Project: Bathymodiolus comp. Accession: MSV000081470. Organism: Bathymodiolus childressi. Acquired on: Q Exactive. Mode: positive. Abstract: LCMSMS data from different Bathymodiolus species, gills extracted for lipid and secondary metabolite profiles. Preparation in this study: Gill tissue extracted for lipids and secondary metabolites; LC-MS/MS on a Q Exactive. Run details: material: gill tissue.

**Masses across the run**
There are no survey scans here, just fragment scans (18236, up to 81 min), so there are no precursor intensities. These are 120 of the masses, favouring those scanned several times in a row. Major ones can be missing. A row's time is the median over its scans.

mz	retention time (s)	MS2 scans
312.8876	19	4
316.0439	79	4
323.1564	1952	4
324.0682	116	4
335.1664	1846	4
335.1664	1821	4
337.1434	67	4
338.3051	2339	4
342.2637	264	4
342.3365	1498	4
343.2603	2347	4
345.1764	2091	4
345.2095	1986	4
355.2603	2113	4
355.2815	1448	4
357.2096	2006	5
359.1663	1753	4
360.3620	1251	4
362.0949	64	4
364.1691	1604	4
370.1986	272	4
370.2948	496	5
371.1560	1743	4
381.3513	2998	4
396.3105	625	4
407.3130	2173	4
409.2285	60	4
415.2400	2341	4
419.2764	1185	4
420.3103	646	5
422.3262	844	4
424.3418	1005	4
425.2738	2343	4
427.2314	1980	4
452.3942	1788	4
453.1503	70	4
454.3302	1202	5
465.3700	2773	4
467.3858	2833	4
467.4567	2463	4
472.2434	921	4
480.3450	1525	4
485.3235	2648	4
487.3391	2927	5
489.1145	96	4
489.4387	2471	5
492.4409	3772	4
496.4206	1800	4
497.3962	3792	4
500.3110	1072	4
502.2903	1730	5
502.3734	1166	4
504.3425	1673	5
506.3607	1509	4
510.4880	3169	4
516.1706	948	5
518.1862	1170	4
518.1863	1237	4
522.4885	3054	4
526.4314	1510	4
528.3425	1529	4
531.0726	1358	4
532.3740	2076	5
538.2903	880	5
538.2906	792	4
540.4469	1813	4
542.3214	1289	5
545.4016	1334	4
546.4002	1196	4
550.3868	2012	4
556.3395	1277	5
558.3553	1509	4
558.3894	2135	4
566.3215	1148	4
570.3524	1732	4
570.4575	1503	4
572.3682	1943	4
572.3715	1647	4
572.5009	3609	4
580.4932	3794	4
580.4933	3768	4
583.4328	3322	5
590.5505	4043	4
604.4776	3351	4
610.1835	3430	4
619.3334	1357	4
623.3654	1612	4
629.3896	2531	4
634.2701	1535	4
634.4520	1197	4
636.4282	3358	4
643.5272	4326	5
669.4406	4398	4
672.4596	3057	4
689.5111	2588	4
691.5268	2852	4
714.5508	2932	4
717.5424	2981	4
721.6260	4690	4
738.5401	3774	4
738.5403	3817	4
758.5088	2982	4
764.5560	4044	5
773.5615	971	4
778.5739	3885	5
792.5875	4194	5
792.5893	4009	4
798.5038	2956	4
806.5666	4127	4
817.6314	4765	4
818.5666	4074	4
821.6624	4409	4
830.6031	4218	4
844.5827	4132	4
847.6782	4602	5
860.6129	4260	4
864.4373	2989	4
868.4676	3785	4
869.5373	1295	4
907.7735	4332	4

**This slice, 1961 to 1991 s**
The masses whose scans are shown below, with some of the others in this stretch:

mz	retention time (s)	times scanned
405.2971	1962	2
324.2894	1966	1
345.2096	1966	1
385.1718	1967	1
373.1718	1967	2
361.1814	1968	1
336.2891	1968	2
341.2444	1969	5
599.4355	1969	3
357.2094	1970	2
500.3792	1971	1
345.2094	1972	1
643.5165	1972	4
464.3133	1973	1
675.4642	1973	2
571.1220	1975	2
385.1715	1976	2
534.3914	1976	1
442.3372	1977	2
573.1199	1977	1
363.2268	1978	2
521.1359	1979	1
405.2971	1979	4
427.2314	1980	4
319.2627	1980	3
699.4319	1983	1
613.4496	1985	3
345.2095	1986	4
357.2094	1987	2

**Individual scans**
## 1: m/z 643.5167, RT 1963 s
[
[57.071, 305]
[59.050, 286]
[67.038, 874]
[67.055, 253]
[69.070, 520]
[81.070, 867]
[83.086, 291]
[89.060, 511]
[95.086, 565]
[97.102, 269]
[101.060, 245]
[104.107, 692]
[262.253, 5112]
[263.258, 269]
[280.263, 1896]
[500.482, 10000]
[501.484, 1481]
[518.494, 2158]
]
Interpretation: [M+H]+ of C36H71N2O5P; a weak lead is CCCCCCCCCC=CCCC=CC(O)C(COP(=O)(O)CCN)NC(=O)CCCCCCCCCCCCCCC or something close to it. Confidence 0.52. Class: Sphingolipids.
Ranked candidates for C36H71N2O5P [M+H]+: CCCCCCCCCC=CCCC=CC(O)C(COP(=O)(O)CCN)NC(=O)CCCCCCCCCCCCCCC 38% | something else 62%
Peaks: 69.070 C5H9+ | 81.070 C6H9+ | 95.086 C7H11+ | 104.107 C5H14NO+ | 500.482 C34H62NO+ | 518.494 C34H64NO2+

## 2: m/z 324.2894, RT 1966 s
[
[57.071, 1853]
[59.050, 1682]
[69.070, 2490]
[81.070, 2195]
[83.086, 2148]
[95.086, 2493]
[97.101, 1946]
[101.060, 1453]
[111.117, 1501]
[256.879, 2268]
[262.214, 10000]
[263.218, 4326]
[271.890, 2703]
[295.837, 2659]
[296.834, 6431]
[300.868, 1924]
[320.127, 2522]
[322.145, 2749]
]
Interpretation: Best ion formula, uncertain: C20H38NO2+.

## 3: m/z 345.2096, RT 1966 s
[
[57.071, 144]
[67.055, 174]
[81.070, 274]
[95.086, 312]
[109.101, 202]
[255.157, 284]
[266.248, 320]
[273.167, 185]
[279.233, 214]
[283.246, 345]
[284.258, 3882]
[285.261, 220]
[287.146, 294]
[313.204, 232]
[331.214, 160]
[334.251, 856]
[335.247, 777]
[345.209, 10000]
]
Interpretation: Small ions: 109.101 C8H13+, 95.086 C7H11+, 81.070 C6H9+. No formula scored well. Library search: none.

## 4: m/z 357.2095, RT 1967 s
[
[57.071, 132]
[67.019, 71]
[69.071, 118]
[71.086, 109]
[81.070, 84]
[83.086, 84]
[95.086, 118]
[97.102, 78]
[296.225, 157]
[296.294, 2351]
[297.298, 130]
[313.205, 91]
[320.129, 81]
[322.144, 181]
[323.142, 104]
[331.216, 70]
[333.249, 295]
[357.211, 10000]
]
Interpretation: Small ions: 95.086 C7H11+, 69.071 C5H9+. No formula scored well. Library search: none.

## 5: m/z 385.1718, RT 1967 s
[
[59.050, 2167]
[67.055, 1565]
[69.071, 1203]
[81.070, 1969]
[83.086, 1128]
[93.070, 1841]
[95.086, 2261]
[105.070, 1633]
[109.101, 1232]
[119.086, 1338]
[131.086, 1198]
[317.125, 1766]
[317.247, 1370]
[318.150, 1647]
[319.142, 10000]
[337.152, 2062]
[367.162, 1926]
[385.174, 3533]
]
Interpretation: Losses from the precursor: H2O to 367.162. Small ions: 131.086 C10H11+, 119.086 C9H11+, 109.101 C8H13+, 105.070 C8H9+, 95.086 C7H11+, 93.070 C7H9+, 83.086 C6H11+, 81.070 C6H9+, 69.071 C5H9+, 67.055 C5H7+. Tentative formulas, best first: C16H25N4O7+, score 0.22. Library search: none.

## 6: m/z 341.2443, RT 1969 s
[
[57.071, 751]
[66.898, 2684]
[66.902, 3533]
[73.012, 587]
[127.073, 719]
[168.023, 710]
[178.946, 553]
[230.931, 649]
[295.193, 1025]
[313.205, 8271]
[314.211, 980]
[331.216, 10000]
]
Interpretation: Best ion formula, uncertain: C21H34NaO2+. Another ion of the same compound would help confirm this.

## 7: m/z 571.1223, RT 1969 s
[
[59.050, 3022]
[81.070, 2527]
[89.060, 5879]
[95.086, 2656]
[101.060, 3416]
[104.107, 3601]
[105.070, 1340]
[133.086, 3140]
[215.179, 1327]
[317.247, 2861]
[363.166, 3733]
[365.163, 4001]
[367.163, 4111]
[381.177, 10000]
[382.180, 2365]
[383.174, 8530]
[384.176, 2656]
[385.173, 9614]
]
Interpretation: Small ions: 133.086 C6H13O3+, 105.070 C8H9+, 104.107 C5H14NO+, 101.060 C5H9O2+, 95.086 C7H11+, 89.060 C4H9O2+, 81.070 C6H9+. No formula scored well. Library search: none.

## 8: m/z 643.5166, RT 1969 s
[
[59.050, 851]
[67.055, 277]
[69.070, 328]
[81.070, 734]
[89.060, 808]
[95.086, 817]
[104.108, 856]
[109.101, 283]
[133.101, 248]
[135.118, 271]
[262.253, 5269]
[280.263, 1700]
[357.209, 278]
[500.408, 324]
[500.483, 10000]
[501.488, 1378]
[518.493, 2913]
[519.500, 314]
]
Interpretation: [M+H]+ of C36H71N2O5P; a weak lead is CCCCCCCCCC=CCCC=CC(O)C(COP(=O)(O)CCN)NC(=O)CCCCCCCCCCCCCCC or something close to it. Confidence 0.52. Class: Sphingolipids.
Ranked candidates for C36H71N2O5P [M+H]+: CCCCCCCCCC=CCCC=CC(O)C(COP(=O)(O)CCN)NC(=O)CCCCCCCCCCCCCCC 38% | something else 62%
Peaks: 59.050 C3H7O+ | 81.070 C6H9+ | 95.086 C7H11+ | 104.108 C5H14NO+ | 262.253 C18H32N+ | 500.483 C34H62NO+

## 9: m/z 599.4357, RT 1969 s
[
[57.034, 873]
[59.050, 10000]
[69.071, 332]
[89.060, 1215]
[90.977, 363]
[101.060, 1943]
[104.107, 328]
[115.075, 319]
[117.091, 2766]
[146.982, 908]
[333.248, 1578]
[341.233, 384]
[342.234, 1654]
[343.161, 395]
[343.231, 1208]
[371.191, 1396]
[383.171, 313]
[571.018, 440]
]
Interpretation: [M+H]+ of C30H62O11; a weak lead is CC(O)COC(C)COC(C)COC(C)COC(C)COCC(C)OCC(C)OCC(C)OCC(C)OCC(C)O or something close to it. Confidence 0.51. Class: Organooxygen compounds.
Peaks: 57.034 C3H5O+ | 59.050 C3H7O+ | 89.060 C4H9O2+ | 101.060 C5H9O2+ | 117.091 C6H13O2+ | 371.191 C15H31O10+

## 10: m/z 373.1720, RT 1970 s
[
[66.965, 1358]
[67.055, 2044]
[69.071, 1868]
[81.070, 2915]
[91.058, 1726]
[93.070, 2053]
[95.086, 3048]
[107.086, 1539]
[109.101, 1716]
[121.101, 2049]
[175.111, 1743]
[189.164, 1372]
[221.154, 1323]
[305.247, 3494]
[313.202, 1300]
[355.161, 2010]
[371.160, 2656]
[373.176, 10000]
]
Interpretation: Small ions: 121.101 C9H13+, 109.101 C8H13+, 107.086 C8H11+, 95.086 C7H11+, 93.070 C7H9+, 81.070 C6H9+, 69.071 C5H9+, 67.055 C5H7+. No formula scored well. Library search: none.

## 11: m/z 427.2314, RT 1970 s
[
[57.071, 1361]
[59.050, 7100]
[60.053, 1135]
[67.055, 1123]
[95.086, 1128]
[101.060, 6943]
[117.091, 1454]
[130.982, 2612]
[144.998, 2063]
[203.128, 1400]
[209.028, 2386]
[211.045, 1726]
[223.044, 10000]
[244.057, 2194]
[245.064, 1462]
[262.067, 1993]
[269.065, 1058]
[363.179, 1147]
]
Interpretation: Small ions: 117.091 C6H13O2+, 101.060 C5H9O2+, 95.086 C7H11+, 67.055 C5H7+, 57.071 C4H9+. No formula scored well. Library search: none.

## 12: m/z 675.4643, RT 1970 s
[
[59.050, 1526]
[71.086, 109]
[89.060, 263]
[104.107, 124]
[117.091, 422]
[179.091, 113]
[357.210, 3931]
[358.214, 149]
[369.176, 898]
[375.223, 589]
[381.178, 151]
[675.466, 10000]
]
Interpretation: Small ions: 117.091 C6H13O2+, 89.060 C4H9O2+. No formula scored well. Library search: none.

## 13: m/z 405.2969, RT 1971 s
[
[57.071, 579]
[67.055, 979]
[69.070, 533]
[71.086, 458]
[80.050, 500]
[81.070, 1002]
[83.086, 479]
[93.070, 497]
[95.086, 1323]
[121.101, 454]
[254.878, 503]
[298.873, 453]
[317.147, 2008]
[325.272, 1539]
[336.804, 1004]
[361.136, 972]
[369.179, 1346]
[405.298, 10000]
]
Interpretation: The ion is C23H42NaO4+. Confidence 0.97. Class: Glycerolipids. Another ion of the same compound would help confirm this.
Peaks: 57.071 C4H9+ | 67.055 C5H7+ | 69.070 C5H9+ | 71.086 C5H11+ | 81.070 C6H9+ | 83.086 C6H11+ | 93.070 C7H9+ | 95.086 C7H11+ | 121.101 C9H13+ | 325.272 C18H38NaO3+ (loss of C5H4O) | 405.298 C23H42NaO4+ precursor

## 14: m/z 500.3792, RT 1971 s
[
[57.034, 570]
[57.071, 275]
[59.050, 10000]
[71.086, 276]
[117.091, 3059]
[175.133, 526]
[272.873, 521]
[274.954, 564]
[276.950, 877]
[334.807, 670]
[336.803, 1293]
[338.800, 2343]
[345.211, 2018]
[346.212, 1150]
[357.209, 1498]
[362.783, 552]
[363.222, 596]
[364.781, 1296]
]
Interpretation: [M+NH4]+ of C24H50O9: PPG (8), CC(O)COC(C)COC(C)COC(C)COC(C)COC(C)COC(C)COC(C)CO, or an isomer much like it. Confidence 0.94. Class: Organooxygen compounds.
Ranked candidates for C24H50O9 [M+NH4]+: PPG (8), CC(O)COC(C)COC(C)COC(C)COC(C)COC(C)COC(C)COC(C)CO 35% | CC(O)COC(C)COC(C)COC(C)COCC(C)OCC(C)OCC(C)OCC(C)O 10% | something else 55%
Peaks: 57.034 C3H5O+ | 59.050 C3H7O+ | 117.091 C6H13O2+ | 175.133 C9H19O3+

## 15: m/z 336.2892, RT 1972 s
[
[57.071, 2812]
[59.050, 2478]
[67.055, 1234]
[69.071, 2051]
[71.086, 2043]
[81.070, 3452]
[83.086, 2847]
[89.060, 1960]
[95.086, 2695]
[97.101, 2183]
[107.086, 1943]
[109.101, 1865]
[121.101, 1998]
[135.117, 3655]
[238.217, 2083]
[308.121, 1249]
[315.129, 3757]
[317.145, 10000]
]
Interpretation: Best ion formula, uncertain: C21H38NO2+. Confidence 0.58.
Peaks: 57.071 C4H9+ | 59.050 C3H7O+ | 67.055 C5H7+ | 69.071 C5H9+ | 71.086 C5H11+ | 81.070 C6H9+ | 83.086 C6H11+ | 95.086 C7H11+ | 97.101 C7H13+ | 107.086 C8H11+ | 109.101 C8H13+ | 121.101 C9H13+ | 135.117 C10H15+ | 238.217 C15H28NO+ (loss of C6H10O)

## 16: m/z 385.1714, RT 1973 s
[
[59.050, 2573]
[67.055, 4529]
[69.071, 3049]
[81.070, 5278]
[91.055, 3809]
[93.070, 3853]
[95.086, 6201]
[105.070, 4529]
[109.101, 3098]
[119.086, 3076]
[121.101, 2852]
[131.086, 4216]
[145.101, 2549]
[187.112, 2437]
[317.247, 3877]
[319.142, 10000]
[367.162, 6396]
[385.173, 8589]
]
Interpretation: Losses from the precursor: H2O to 367.162. Tentative formulas, best first: C16H25N4O7+, score 0.58. Top candidate: [M+H]+ of C16H24N4O7. Assuming C16H25N4O7+: assigned product ions: 367.162 C16H23N4O6+, 319.142 C15H19N4O4+, 187.112 C13H15O+, 145.101 C11H13+, 131.086 C10H11+, 121.101 C9H13+, 119.086 C9H11+, 109.101 C8H13+, 105.070 C8H9+, 95.086 C7H11+, 93.070 C7H9+, 91.055 C7H7+, 81.070 C6H9+, 69.071 C5H9+, 67.055 C5H7+, 59.050 C3H7O+. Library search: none.

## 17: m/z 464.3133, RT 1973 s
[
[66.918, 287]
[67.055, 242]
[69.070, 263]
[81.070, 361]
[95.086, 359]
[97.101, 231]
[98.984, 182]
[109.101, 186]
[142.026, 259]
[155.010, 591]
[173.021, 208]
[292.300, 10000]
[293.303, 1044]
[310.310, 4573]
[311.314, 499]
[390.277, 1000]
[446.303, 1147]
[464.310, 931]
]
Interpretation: Likely formula C23H46NO6P ([M+H]+, ion C23H47NO6P+).

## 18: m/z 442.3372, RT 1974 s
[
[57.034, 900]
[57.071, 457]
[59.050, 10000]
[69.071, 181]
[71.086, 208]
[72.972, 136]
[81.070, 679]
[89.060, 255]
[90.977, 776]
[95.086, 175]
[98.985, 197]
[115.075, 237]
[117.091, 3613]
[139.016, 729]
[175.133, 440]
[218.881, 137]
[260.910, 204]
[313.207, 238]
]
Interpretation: [M+NH4]+ of C21H44O8: PPG (7), CC(O)COC(C)COC(C)COC(C)COC(C)COC(C)COC(C)CO, or an isomer much like it. Confidence 0.93. Class: Organooxygen compounds.
Ranked candidates for C21H44O8 [M+NH4]+: PPG (7), CC(O)COC(C)COC(C)COC(C)COC(C)COC(C)COC(C)CO 34% | CC(O)COCC(C)OCC(C)OCC(C)OCC(C)OCC(C)OCC(C)O 6% | something else 60%
Peaks: 57.034 C3H5O+ | 57.071 C4H9+ | 59.050 C3H7O+ | 81.070 C6H9+ | 117.091 C6H13O2+ | 175.133 C9H19O3+

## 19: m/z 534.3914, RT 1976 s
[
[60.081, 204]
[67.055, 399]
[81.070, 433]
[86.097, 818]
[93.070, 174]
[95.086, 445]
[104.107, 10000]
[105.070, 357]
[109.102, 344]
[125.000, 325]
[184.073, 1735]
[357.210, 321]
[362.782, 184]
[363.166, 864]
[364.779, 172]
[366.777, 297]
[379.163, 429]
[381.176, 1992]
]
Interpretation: The ion is C28H57NO6P+. Confidence 0.99. Class: Glycerophospholipids.
Peaks: 81.070 C6H9+ | 86.097 C5H12N+ | 95.086 C7H11+ | 104.107 C5H14NO+ | 184.073 C5H15NO4P+

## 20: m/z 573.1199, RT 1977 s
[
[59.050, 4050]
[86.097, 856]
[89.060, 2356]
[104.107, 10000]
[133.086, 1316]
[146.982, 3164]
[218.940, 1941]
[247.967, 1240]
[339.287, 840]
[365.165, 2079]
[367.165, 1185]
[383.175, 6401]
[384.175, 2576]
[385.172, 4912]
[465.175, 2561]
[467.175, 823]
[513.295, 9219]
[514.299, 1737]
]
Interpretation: Small ions: 133.086 C6H13O3+, 104.107 C5H14NO+, 89.060 C4H9O2+, 86.097 C5H12N+, 59.050 C3H7O+. No formula scored well. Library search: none.

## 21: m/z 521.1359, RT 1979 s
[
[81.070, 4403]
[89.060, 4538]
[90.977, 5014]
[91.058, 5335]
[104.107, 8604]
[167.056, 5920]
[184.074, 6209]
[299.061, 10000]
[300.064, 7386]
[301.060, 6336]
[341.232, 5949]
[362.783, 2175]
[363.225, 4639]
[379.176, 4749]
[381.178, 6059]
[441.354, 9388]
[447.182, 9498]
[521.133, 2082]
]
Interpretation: Small ions: 104.107 C5H14NO+, 89.060 C4H9O2+, 81.070 C6H9+. No formula scored well. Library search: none.

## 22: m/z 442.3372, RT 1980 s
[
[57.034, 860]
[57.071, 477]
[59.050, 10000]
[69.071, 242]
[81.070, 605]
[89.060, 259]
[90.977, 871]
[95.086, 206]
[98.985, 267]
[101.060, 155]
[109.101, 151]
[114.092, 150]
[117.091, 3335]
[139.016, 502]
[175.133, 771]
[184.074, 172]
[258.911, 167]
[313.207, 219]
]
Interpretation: [M+NH4]+ of C21H44O8: PPG (7), CC(O)COC(C)COC(C)COC(C)COC(C)COC(C)COC(C)CO, or an isomer much like it. Confidence 0.92. Class: Organooxygen compounds.
Ranked candidates for C21H44O8 [M+NH4]+: PPG (7), CC(O)COC(C)COC(C)COC(C)COC(C)COC(C)COC(C)CO 34% | CC(O)COCC(C)OCC(C)OCC(C)OCC(C)OCC(C)OCC(C)O 6% | something else 60%
Peaks: 57.034 C3H5O+ | 57.071 C4H9+ | 59.050 C3H7O+ | 81.070 C6H9+ | 117.091 C6H13O2+ | 175.133 C9H19O3+

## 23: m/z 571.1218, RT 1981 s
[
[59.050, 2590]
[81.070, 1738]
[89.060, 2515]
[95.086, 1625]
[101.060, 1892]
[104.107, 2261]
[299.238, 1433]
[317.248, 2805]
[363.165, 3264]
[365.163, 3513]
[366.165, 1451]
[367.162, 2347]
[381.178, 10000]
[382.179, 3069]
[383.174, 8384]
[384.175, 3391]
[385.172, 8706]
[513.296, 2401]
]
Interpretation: Small ions: 104.107 C5H14NO+, 101.060 C5H9O2+, 95.086 C7H11+, 89.060 C4H9O2+, 81.070 C6H9+. No formula scored well. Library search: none.

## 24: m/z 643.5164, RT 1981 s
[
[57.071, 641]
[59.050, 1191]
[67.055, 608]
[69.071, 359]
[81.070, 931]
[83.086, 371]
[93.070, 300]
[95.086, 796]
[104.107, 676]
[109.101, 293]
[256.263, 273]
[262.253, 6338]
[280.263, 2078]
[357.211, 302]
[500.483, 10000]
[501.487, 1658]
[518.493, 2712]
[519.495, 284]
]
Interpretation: [M+H]+ of C36H71N2O5P; a weak lead is CCCCCCCCCC=CCCC=CC(O)C(COP(=O)(O)CCN)NC(=O)CCCCCCCCCCCCCCC or something close to it. Confidence 0.52. Class: Sphingolipids.
Ranked candidates for C36H71N2O5P [M+H]+: CCCCCCCCCC=CCCC=CC(O)C(COP(=O)(O)CCN)NC(=O)CCCCCCCCCCCCCCC 38% | something else 62%
Peaks: 57.071 C4H9+ | 59.050 C3H7O+ | 67.055 C5H7+ | 81.070 C6H9+ | 95.086 C7H11+ | 104.107 C5H14NO+ | 262.253 C18H32N+ | 500.483 C34H62NO+ | 518.493 C34H64NO2+

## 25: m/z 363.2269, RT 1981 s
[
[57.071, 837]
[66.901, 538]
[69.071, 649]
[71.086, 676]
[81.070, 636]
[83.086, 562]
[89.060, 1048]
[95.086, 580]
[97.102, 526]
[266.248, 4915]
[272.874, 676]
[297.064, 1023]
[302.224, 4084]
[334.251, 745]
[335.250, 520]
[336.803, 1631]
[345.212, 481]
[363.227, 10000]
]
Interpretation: Small ions: 97.102 C7H13+, 95.086 C7H11+, 89.060 C4H9O2+, 83.086 C6H11+, 81.070 C6H9+, 71.086 C5H11+, 69.071 C5H9+. No formula scored well. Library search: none.

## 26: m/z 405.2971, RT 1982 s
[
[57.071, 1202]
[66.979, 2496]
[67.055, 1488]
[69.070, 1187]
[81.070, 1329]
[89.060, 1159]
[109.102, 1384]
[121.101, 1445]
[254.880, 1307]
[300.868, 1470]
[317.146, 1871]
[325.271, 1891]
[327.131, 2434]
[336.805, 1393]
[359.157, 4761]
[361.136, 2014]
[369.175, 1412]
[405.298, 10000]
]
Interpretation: Small ions: 121.101 C9H13+, 109.102 C8H13+, 89.060 C4H9O2+, 81.070 C6H9+, 69.070 C5H9+, 67.055 C5H7+, 57.071 C4H9+. No formula scored well. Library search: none.

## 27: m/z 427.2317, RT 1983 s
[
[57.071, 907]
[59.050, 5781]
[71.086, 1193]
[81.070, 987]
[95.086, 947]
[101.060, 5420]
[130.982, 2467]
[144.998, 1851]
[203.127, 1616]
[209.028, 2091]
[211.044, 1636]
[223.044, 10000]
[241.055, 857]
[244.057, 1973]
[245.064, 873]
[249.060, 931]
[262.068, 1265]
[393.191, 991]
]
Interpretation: Small ions: 101.060 C5H9O2+, 95.086 C7H11+, 81.070 C6H9+, 71.086 C5H11+, 57.071 C4H9+. No formula scored well. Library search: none.

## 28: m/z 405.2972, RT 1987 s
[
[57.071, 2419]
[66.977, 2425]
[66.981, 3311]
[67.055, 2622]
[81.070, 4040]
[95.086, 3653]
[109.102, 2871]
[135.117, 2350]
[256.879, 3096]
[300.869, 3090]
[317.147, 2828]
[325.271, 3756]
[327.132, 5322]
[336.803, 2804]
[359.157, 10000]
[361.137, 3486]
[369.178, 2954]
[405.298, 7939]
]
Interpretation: The ion is C23H42NaO4+. Another ion of the same compound would help confirm this.

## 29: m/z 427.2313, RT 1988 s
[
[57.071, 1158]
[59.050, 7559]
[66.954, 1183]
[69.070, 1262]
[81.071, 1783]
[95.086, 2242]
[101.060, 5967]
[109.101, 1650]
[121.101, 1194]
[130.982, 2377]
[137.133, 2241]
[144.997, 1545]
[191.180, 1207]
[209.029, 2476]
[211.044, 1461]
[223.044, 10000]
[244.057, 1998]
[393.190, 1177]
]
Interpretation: Small ions: 137.133 C10H17+, 121.101 C9H13+, 109.101 C8H13+, 101.060 C5H9O2+, 95.086 C7H11+, 81.071 C6H9+, 69.070 C5H9+. No formula scored well. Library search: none.

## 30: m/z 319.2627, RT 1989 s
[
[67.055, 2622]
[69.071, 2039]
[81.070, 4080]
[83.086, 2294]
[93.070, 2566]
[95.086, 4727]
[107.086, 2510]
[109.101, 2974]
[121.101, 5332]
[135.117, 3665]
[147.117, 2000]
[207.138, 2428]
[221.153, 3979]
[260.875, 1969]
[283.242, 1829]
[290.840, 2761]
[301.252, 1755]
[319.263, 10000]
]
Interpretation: Tentatively the lipid FA 21:4 (C21H34O2, [M+H]+). Confidence 0.51.
Peaks: 67.055 C5H7+ | 69.071 C5H9+ | 81.070 C6H9+ | 83.086 C6H11+ | 93.070 C7H9+ | 95.086 C7H11+ | 107.086 C8H11+ | 109.101 C8H13+ | 121.101 C9H13+ | 135.117 C10H15+ | 147.117 C11H15+ | 207.138 C13H19O2+ | 221.153 C14H21O2+ (loss of C7H14) | 319.263 C21H35O2+ precursor

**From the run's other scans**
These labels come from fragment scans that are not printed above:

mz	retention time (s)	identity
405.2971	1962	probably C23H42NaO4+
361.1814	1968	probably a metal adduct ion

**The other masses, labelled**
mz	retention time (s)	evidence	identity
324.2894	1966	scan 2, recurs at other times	tentatively C20H38NO2+ (perhaps background, or a peak's tail)
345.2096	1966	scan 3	not assigned
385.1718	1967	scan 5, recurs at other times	not assigned (perhaps background, or a peak's tail)
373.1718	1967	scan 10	not assigned
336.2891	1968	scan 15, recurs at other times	tentatively C21H38NO2+ (perhaps background, or a peak's tail)
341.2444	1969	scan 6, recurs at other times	tentatively C21H34NaO2+ (perhaps background, or a peak's tail)
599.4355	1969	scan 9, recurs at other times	tentatively CC(O)COC(C)COC(C)COC(C)COC(C)COCC(C)OCC(C)OCC(C)OCC(C)OCC(C)O or an isomer, C30H62O11 [M+H]+, usually a lab contaminant (perhaps background, or a peak's tail)
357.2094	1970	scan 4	not assigned
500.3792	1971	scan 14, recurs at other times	PPG (8) or an isomer, C24H50O9 [M+NH4]+, usually a lab contaminant (perhaps background, or a peak's tail)
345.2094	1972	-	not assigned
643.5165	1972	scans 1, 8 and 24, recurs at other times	tentatively CCCCCCCCCC=CCCC=CC(O)C(COP(=O)(O)CCN)NC(=O)CCCCCCCCCCCCCCC or an isomer, C36H71N2O5P [M+H]+ (perhaps background, or a peak's tail)
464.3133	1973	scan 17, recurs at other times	probably C23H46NO6P [M+H]+ (perhaps background, or a peak's tail)
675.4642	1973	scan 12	not assigned
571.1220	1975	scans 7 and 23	not assigned
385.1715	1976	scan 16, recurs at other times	not assigned (perhaps background, or a peak's tail)
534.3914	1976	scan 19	C28H57NO6P+
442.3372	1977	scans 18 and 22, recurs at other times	PPG (7) or an isomer, C21H44O8 [M+NH4]+, usually a lab contaminant (perhaps background, or a peak's tail)
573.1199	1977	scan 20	not assigned
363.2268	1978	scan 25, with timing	probably [M+2Na-H]+ of the molecule that gives 319.2627 (tentatively FA 21:4)
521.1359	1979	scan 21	not assigned
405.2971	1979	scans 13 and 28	probably C23H42NaO4+
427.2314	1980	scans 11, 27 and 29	not assigned
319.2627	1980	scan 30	tentatively FA 21:4, C21H34O2 [M+H]+
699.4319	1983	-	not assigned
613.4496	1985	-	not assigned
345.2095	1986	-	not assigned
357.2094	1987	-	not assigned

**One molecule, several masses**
- At 1980 s, 2 masses probably come from one molecule, tentatively FA 21:4 (C21H34O2): 319.2627 [M+H]+ and 363.2268 [M+2Na-H]+.